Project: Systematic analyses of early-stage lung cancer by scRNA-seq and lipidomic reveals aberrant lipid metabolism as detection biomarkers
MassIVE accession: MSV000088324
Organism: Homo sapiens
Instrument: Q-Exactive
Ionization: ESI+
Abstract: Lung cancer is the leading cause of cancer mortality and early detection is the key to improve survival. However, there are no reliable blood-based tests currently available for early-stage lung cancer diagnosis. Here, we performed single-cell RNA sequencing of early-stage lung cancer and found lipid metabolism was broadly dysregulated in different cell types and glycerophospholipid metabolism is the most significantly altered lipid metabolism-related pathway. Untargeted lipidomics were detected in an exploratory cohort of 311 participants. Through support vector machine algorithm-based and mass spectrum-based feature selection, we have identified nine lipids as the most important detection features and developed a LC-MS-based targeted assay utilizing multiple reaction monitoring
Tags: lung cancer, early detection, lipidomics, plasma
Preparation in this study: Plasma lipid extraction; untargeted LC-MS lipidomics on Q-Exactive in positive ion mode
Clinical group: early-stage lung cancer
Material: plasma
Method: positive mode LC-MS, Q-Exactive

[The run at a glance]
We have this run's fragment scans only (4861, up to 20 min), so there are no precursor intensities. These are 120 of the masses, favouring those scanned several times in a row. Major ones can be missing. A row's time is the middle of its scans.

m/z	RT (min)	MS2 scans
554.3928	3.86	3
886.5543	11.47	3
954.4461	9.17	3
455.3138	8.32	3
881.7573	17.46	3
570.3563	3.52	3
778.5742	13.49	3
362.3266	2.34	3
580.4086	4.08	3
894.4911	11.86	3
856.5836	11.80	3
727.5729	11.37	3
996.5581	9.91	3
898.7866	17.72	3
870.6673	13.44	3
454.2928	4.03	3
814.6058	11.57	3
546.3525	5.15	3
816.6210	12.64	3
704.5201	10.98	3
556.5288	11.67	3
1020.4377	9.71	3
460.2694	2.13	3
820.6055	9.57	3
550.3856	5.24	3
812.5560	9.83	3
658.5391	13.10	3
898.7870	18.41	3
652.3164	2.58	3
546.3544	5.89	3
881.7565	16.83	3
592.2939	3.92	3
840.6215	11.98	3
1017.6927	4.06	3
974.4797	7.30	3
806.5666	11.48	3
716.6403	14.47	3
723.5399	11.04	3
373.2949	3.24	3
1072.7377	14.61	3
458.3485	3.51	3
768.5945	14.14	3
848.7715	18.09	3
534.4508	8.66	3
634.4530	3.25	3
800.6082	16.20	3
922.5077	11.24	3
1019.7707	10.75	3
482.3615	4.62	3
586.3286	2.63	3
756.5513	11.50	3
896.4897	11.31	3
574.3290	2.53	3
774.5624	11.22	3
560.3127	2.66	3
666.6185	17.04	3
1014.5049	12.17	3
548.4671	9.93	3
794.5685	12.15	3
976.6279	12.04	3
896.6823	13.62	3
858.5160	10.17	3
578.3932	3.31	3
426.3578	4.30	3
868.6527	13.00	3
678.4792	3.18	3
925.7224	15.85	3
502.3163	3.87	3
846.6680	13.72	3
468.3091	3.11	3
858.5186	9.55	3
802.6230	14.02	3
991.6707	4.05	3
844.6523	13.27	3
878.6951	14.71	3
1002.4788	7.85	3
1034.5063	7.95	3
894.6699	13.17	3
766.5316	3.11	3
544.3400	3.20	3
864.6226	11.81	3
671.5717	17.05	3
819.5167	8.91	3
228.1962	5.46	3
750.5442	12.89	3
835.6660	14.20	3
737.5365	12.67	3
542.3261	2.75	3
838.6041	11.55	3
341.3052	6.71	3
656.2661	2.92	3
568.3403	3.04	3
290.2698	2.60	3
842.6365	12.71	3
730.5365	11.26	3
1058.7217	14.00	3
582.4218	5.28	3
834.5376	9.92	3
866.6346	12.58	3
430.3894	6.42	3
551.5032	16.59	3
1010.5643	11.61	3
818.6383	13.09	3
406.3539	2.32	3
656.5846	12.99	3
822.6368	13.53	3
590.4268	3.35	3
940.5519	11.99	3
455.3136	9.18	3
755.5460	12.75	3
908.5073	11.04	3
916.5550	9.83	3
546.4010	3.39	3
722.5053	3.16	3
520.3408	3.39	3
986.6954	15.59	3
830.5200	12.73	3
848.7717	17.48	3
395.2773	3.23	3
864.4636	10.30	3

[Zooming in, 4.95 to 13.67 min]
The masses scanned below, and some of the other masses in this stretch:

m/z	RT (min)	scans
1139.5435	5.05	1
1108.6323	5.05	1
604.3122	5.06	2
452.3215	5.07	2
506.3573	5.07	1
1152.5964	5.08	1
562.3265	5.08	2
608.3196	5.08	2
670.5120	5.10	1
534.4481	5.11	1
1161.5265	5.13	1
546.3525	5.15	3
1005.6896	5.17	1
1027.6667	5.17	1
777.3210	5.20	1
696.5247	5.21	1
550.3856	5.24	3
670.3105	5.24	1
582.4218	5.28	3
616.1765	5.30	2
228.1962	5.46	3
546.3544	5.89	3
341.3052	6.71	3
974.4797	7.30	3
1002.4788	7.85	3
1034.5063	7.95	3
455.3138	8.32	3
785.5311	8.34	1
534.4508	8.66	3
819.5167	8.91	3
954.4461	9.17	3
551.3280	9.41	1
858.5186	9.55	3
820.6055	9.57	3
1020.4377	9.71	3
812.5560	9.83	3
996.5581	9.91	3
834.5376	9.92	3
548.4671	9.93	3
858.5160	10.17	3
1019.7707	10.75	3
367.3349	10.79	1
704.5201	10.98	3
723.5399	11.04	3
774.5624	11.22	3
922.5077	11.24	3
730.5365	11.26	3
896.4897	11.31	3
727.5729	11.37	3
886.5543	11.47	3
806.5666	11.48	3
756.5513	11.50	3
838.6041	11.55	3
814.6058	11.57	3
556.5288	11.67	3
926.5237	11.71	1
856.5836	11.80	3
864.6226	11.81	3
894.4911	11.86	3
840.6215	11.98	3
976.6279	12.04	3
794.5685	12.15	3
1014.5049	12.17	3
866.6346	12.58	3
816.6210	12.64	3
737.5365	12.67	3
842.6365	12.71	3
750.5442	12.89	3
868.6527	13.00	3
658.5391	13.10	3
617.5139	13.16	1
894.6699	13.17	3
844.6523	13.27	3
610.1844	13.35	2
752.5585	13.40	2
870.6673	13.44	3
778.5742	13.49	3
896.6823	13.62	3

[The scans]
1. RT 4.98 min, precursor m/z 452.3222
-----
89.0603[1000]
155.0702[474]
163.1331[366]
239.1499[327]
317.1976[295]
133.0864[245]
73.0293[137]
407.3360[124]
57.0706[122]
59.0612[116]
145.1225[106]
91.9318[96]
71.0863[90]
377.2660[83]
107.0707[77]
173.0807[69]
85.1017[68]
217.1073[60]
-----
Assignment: Tentative composition C22H46NO8+. Confidence 0.55.
Assigned peaks:
- 57.0706: C4H9+
- 71.0863: C5H11+
- 73.0293: C3H5O2+
- 85.1017: C6H13+
- 89.0603: C4H9O2+
- 107.0707: C4H11O3+
- 133.0864: C6H13O3+
- 145.1225: C8H17O2+
- 155.0702: C8H11O3+
- 163.1331: C8H19O3+
- 173.0807: C8H13O4+
- 217.1073: C10H17O5+
- 239.1499: C10H23O6+

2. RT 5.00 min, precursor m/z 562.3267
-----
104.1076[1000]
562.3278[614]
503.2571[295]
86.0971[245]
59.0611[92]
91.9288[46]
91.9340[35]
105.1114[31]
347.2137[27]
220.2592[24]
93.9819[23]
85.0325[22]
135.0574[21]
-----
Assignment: A weak lead: LPC 18:0, C26H54NO7P, [M+K]+. Confidence 0.56.
Assigned peaks:
- 86.0971: C5H12N+
- 104.1076: C5H14NO+
- 503.2571: C23H45KO7P+ (loss of C3H9N)
- 562.3278: precursor

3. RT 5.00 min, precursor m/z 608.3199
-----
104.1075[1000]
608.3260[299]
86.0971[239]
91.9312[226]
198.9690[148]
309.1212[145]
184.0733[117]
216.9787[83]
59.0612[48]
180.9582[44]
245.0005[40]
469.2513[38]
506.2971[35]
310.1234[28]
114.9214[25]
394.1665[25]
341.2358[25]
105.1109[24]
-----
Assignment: Tentative composition C28H51NO11P+. Confidence 0.65.
Ranked candidates for C28H50NO11P [M+H]+:
- 2-(prostaglandin G2)-glycero-3-phosphocholine, CCCCCC(C=CC1C2CC(OO2)C1CC=CCCCC(=O)OC(CO)COP(=O)([O-])OCC[N+](C)(C)C)OO (0.25)
- CCCCCC(O)C=CC1C(O)CC(O)C1CC=CCC(=O)OC(COC(C)=O)COP(=O)([O-])OCC[N+](C)(C)C (0.06)
- CCCCCC(O)C=CC1C(O)CC(O)C1CC=CCC(=O)OCC(COP(=O)([O-])OCC[N+](C)(C)C)OC(C)=O (0.05)
- not listed (0.64)
Assigned peaks:
- 86.0971: C5H12N+
- 104.1075: C5H14NO+
- 608.3260: precursor

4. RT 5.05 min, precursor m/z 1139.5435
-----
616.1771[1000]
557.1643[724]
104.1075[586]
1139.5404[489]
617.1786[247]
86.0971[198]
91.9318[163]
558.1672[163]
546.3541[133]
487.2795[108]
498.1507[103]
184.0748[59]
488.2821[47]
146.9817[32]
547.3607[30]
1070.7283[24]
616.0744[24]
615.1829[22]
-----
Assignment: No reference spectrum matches. No confident formula. By mass alone: 104.1075 C5H14NO+, 86.0971 C5H12N+.

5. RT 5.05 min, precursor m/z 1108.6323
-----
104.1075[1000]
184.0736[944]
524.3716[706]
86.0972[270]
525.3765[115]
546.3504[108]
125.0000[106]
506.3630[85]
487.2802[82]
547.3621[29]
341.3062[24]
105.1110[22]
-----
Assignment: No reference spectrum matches. No confident formula. By mass alone: 104.1075 C5H14NO+, 86.0972 C5H12N+.

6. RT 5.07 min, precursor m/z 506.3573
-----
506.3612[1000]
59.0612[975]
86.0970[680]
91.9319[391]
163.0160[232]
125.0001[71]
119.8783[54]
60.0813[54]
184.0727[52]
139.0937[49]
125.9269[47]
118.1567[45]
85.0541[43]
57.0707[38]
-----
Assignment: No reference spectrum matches. No confident formula. By mass alone: 86.0970 C5H12N+, 60.0813 C3H10N+, 59.0612 C2H7N2+.

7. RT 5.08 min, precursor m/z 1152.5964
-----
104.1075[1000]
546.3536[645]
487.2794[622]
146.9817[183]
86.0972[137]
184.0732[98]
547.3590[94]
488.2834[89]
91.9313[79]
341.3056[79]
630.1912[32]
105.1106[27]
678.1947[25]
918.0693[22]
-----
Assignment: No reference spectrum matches. No confident formula. By mass alone: 104.1075 C5H14NO+, 86.0972 C5H12N+.

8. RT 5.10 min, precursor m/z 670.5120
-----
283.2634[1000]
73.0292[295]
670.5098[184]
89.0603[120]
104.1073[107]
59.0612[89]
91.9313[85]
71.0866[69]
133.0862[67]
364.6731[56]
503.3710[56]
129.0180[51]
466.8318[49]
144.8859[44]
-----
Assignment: [M+NH4]+ of C34H68O11; a weak lead is CCCCCCCCCCCCCCCC(=O)OCCOCCOCCOCCOCCOCCOCCOCCOCCO or something close to it. Confidence 0.52. Likely class: Fatty Acyls.
Assigned peaks:
- 71.0866: C5H11+
- 73.0292: C3H5O2+
- 89.0603: C4H9O2+
- 129.0180: C5H5O4+
- 133.0862: C6H13O3+
- 283.2634: C18H35O2+
- 670.5098: precursor

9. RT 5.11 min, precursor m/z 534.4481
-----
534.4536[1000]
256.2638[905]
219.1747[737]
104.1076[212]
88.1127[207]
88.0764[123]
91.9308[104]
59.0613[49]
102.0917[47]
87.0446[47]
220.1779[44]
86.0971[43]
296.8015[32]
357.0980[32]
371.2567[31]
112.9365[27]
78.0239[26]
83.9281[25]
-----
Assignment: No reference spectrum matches. Formula candidates: C33H60NO4+, score 0.25. By mass alone: 104.1076 C5H14NO+, 88.1127 C5H14N+, 88.0764 C4H10NO+, 87.0446 C4H7O2+, 59.0613 C2H7N2+.

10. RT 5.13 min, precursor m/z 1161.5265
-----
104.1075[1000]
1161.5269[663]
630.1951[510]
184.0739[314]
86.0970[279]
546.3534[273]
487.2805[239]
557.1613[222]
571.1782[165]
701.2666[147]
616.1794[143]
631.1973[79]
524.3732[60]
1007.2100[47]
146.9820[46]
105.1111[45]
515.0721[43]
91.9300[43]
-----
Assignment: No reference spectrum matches. No confident formula. By mass alone: 104.1075 C5H14NO+, 86.0970 C5H12N+.

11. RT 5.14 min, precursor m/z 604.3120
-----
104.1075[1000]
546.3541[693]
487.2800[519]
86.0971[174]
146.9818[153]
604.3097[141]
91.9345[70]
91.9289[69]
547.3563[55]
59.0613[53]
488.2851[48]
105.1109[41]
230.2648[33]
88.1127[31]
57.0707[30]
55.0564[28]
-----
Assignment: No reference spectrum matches. No confident formula. By mass alone: 104.1075 C5H14NO+, 86.0971 C5H12N+, 59.0613 C2H7N2+.

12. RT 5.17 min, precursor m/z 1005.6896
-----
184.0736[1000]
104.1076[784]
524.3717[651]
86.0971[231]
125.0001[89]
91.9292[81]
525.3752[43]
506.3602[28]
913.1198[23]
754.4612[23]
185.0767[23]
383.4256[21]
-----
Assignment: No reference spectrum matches. No confident formula. By mass alone: 104.1076 C5H14NO+, 86.0971 C5H12N+.

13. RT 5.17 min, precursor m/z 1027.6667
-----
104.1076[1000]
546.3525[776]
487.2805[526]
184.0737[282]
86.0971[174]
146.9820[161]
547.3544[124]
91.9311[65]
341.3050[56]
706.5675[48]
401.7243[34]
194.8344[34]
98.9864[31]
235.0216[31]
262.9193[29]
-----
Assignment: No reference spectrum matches. No confident formula. By mass alone: 104.1076 C5H14NO+, 86.0971 C5H12N+.

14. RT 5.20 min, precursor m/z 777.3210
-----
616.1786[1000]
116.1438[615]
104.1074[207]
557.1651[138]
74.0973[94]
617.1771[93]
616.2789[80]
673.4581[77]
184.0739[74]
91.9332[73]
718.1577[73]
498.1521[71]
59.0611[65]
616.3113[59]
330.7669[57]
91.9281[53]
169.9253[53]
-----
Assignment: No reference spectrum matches. No confident formula. By mass alone: 116.1438 C7H18N+, 104.1074 C5H14NO+, 74.0973 C4H12N+, 59.0611 C2H7N2+.

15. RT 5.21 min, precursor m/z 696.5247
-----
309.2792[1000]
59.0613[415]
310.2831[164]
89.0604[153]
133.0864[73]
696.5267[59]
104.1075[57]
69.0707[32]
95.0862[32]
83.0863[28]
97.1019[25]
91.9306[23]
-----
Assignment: [M+NH4]+ of C36H70O11; a weak lead is CCCCCCCCC=CCCCCCCCC(=O)OCCOCCOCCOCCOCCOCCOCCOCCOCCO or something close to it. Confidence 0.57.
Assigned peaks:
- 89.0604: C4H9O2+
- 133.0864: C6H13O3+
- 309.2792: C20H37O2+
- 696.5267: precursor

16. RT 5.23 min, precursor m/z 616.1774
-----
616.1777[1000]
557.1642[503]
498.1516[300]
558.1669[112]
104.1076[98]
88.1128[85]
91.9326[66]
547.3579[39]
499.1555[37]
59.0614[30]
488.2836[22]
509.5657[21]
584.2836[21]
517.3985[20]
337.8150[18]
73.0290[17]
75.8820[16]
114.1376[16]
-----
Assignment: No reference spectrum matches. No confident formula. By mass alone: 104.1076 C5H14NO+, 88.1128 C5H14N+, 59.0614 C2H7N2+.

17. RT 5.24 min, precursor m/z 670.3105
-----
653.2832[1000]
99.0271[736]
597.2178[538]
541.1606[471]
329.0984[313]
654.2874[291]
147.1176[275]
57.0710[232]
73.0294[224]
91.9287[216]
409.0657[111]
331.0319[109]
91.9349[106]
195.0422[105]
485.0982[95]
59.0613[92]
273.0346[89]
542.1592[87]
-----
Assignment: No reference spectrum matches. No confident formula. By mass alone: 147.1176 C11H15+, 73.0294 C3H5O2+, 59.0613 C2H7N2+, 57.0710 C4H9+.

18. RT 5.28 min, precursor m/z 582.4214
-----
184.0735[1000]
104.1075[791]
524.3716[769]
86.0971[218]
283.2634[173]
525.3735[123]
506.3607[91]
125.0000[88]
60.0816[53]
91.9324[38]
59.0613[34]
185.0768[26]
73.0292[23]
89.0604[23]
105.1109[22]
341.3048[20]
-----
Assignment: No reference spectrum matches. No confident formula. By mass alone: 104.1075 C5H14NO+, 86.0971 C5H12N+, 60.0816 C3H10N+.

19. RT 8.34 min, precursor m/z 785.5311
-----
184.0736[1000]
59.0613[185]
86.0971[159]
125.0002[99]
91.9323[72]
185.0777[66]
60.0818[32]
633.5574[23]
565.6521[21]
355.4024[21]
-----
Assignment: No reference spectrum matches. No confident formula. By mass alone: 86.0971 C5H12N+, 59.0613 C2H7N2+.

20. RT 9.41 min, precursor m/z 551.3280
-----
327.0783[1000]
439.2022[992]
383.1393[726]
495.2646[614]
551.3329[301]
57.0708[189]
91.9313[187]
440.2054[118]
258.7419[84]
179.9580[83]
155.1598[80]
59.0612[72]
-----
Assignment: [M+H]+ of C34H47O4P; best candidate, uncertain: bis(2,4-ditert-butylphenyl) phenyl phosphate, CC(C)(C)c1ccc(OP(=O)(Oc2ccccc2)Oc2ccc(C(C)(C)C)cc2C(C)(C)C)c(C(C)(C)C)c1. Confidence 0.67.
Ranked candidates for C34H47O4P [M+H]+:
- bis(2,4-ditert-butylphenyl) phenyl phosphate, CC(C)(C)c1ccc(OP(=O)(Oc2ccccc2)Oc2ccc(C(C)(C)C)cc2C(C)(C)C)c(C(C)(C)C)c1 (0.67)
- not listed (0.33)
Assigned peaks:
- 57.0708: C4H9+
- 327.0783: C18H16O4P+
- 439.2022: C26H32O4P+
- 495.2646: C30H40O4P+ (loss of C4H8)
- 551.3329: precursor

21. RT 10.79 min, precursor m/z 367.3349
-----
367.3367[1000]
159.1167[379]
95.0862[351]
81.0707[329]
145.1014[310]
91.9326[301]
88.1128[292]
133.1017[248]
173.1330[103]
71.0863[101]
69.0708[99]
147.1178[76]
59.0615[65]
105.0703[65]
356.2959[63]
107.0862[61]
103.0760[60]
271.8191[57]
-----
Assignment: Composition C27H43+; not identified further. Confidence 0.99. Likely class: Steroids and steroid derivatives.
Ranked candidates for C27H46O2 [M+H-2H2O]+:
- 4beta-hydroxy-cholesterol (LMST01010014), CC(C)CCCC(C)C1CCC2C3CC=C4C(O)C(O)CCC4(C)C3CCC12C (0.07)
- 20S-Hydroxycholesterol, CC(C)CCCC(C)(O)C1CCC2C3CC=C4CC(O)CCC4(C)C3CCC21C (0.07)
- 26-hydroxycholesterol, CC(CO)CCCC(C)C1CCC2C3CC=C4CC(O)CCC4(C)C3CCC12C (0.07)
- CC(C)CCCC(C)C1(O)CCC2C3CC=C4CC(O)CCC4(C)C3CCC21C (0.07)
- not listed (0.72)
Assigned peaks:
- 69.0708: C5H9+
- 71.0863: C5H11+
- 81.0707: C6H9+
- 95.0862: C7H11+
- 105.0703: C8H9+
- 107.0862: C8H11+
- 133.1017: C10H13+
- 145.1014: C11H13+
- 147.1178: C11H15+
- 159.1167: C12H15+
- 173.1330: C13H17+
- 367.3367: precursor

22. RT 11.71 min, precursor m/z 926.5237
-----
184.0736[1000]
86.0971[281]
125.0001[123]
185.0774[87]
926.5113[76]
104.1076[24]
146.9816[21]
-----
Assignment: Tentative composition C50H82KNO10P+. Confidence 0.50.
Assigned peaks:
- 86.0971: C5H12N+

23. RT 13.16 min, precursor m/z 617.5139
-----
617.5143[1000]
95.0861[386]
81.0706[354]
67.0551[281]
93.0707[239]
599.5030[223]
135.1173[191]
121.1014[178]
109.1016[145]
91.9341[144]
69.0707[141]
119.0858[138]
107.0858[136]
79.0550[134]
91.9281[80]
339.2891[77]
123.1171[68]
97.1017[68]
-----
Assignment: Tentative composition C39H69O5+. Confidence 0.70.
Assigned peaks:
- 67.0551: C5H7+
- 69.0707: C5H9+
- 79.0550: C6H7+
- 81.0706: C6H9+
- 93.0707: C7H9+
- 95.0861: C7H11+
- 97.1017: C7H13+
- 107.0858: C8H11+
- 109.1016: C8H13+
- 119.0858: C9H11+
- 121.1014: C9H13+
- 123.1171: C9H15+
- 135.1173: C10H15+
- 339.2891: C21H39O3+
- 599.5030: C39H67O4+ (loss of H2O)
- 617.5143: precursor

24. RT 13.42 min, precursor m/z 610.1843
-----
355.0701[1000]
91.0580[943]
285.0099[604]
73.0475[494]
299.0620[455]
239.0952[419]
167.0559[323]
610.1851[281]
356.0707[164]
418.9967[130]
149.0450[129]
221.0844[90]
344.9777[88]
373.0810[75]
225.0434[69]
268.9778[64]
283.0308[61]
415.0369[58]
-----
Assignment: Likely siloxane background ion. Confidence 0.95.

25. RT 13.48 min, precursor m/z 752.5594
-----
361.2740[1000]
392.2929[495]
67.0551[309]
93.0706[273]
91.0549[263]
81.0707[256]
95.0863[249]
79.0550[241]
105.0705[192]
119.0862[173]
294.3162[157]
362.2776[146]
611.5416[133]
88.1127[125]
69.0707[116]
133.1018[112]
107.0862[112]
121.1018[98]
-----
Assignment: A weak lead: PE O-38:5, C43H78NO7P, [M+H]+. Confidence 0.51.
Assigned peaks:
- 67.0551: C5H7+
- 69.0707: C5H9+
- 79.0550: C6H7+
- 81.0707: C6H9+
- 88.1127: C5H14N+
- 91.0549: C7H7+
- 93.0706: C7H9+
- 95.0863: C7H11+
- 105.0705: C8H9+
- 107.0862: C8H11+
- 119.0862: C9H11+
- 121.1018: C9H13+
- 133.1018: C10H13+
- 294.3162: C20H40N+
- 361.2740: C23H37O3+
- 392.2929: C20H43NO4P+
- 611.5416: C41H71O3+

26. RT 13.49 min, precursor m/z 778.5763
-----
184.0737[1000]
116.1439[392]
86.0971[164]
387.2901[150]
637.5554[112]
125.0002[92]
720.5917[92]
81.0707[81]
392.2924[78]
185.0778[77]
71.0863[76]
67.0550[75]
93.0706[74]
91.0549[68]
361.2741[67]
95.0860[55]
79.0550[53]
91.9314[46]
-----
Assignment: Tentative composition C45H81NO7P+. Confidence 0.78. Likely class: Glycerophospholipids. This scan alone may not settle the call.
Assigned peaks:
- 67.0550: C5H7+
- 71.0863: C5H11+
- 79.0550: C6H7+
- 81.0707: C6H9+
- 86.0971: C5H12N+
- 91.0549: C7H7+
- 93.0706: C7H9+
- 95.0860: C7H11+
- 116.1439: C7H18N+
- 125.0002: C2H6O4P+
- 361.2741: C23H37O3+
- 387.2901: C25H39O3+
- 392.2924: C20H43NO4P+

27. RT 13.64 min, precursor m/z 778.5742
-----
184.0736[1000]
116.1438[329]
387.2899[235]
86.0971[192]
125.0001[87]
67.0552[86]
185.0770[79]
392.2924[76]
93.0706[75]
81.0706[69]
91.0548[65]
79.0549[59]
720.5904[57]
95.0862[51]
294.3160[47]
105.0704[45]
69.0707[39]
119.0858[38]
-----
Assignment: Tentative composition C45H81NO7P+. This scan alone may not settle the call. Confidence 0.67.
Assigned peaks:
- 67.0552: C5H7+
- 79.0549: C6H7+
- 81.0706: C6H9+
- 86.0971: C5H12N+
- 91.0548: C7H7+
- 93.0706: C7H9+
- 95.0862: C7H11+
- 105.0704: C8H9+
- 116.1438: C7H18N+
- 125.0001: C2H6O4P+
- 294.3160: C20H40N+
- 387.2899: C25H39O3+
- 392.2924: C20H43NO4P+

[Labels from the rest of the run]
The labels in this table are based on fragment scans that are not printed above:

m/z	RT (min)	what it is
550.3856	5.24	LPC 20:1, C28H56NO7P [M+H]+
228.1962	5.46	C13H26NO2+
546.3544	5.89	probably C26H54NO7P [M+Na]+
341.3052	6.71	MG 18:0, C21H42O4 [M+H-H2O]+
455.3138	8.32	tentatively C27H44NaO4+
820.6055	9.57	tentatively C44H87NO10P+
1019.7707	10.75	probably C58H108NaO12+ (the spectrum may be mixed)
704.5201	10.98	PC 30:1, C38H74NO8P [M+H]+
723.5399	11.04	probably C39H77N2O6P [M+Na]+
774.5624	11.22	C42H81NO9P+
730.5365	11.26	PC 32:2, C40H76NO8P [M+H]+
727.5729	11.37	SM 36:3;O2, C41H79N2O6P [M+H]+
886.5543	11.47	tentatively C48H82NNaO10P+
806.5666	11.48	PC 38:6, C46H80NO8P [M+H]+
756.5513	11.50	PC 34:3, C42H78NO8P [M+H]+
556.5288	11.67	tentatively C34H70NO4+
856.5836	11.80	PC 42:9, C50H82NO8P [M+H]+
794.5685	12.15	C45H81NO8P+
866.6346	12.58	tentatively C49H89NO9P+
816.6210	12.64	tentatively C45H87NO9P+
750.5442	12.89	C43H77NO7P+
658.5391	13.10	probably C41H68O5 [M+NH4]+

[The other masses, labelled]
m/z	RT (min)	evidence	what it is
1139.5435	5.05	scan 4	not assigned
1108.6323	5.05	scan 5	not assigned
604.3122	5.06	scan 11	not assigned
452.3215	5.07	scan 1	tentatively C22H46NO8+
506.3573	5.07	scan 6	not assigned
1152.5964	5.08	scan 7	not assigned
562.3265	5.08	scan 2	tentatively LPC 18:0, C26H54NO7P [M+K]+
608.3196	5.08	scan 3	tentatively C28H51NO11P+
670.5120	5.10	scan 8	tentatively CCCCCCCCCCCCCCCC(=O)OCCOCCOCCOCCOCCOCCOCCOCCOCCO or an isomer, C34H68O11 [M+NH4]+, usually a lab contaminant
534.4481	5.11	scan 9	not assigned
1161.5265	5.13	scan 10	not assigned
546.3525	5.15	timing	probably [M+Na]+ of the molecule that gives 562.3265 (tentatively LPC 18:0)
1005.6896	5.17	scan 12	not assigned
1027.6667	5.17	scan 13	not assigned
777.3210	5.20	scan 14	not assigned
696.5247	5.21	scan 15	tentatively CCCCCCCCC=CCCCCCCCC(=O)OCCOCCOCCOCCOCCOCCOCCOCCOCCO or an isomer, C36H70O11 [M+NH4]+, usually a lab contaminant
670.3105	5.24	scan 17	not assigned
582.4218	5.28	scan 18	not assigned
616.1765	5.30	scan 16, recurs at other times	not assigned (perhaps background, or a peak's tail)
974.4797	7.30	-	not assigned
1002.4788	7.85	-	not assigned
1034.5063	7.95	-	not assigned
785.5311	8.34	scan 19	not assigned
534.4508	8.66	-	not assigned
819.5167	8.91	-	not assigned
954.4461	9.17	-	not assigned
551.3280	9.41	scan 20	tentatively bis(2,4-ditert-butylphenyl) phenyl phosphate, C34H47O4P [M+H]+, usually a lab contaminant
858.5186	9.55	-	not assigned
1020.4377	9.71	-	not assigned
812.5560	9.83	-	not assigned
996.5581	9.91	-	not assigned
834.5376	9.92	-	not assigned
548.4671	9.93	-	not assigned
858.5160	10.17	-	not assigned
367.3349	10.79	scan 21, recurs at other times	C27H43+ (perhaps background, or a peak's tail)
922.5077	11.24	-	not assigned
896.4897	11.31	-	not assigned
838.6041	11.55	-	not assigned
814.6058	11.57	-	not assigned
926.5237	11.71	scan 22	tentatively C50H82KNO10P+
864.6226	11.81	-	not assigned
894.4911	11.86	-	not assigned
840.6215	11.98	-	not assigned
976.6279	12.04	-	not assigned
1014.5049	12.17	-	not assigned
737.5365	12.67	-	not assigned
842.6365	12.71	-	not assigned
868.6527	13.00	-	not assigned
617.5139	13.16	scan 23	tentatively C39H69O5+
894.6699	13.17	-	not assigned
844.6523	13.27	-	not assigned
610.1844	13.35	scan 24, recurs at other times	probably a siloxane background ion (perhaps background, or a peak's tail)
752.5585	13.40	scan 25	tentatively PE O-38:5, C43H78NO7P [M+H]+
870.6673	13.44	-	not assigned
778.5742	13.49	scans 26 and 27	tentatively C45H81NO7P+
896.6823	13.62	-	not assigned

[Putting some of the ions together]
- At 5.08 min, 2 masses probably come from one molecule, tentatively LPC 18:0 (C26H54NO7P): 562.3265 [M+K]+ and 546.3525 [M+Na]+.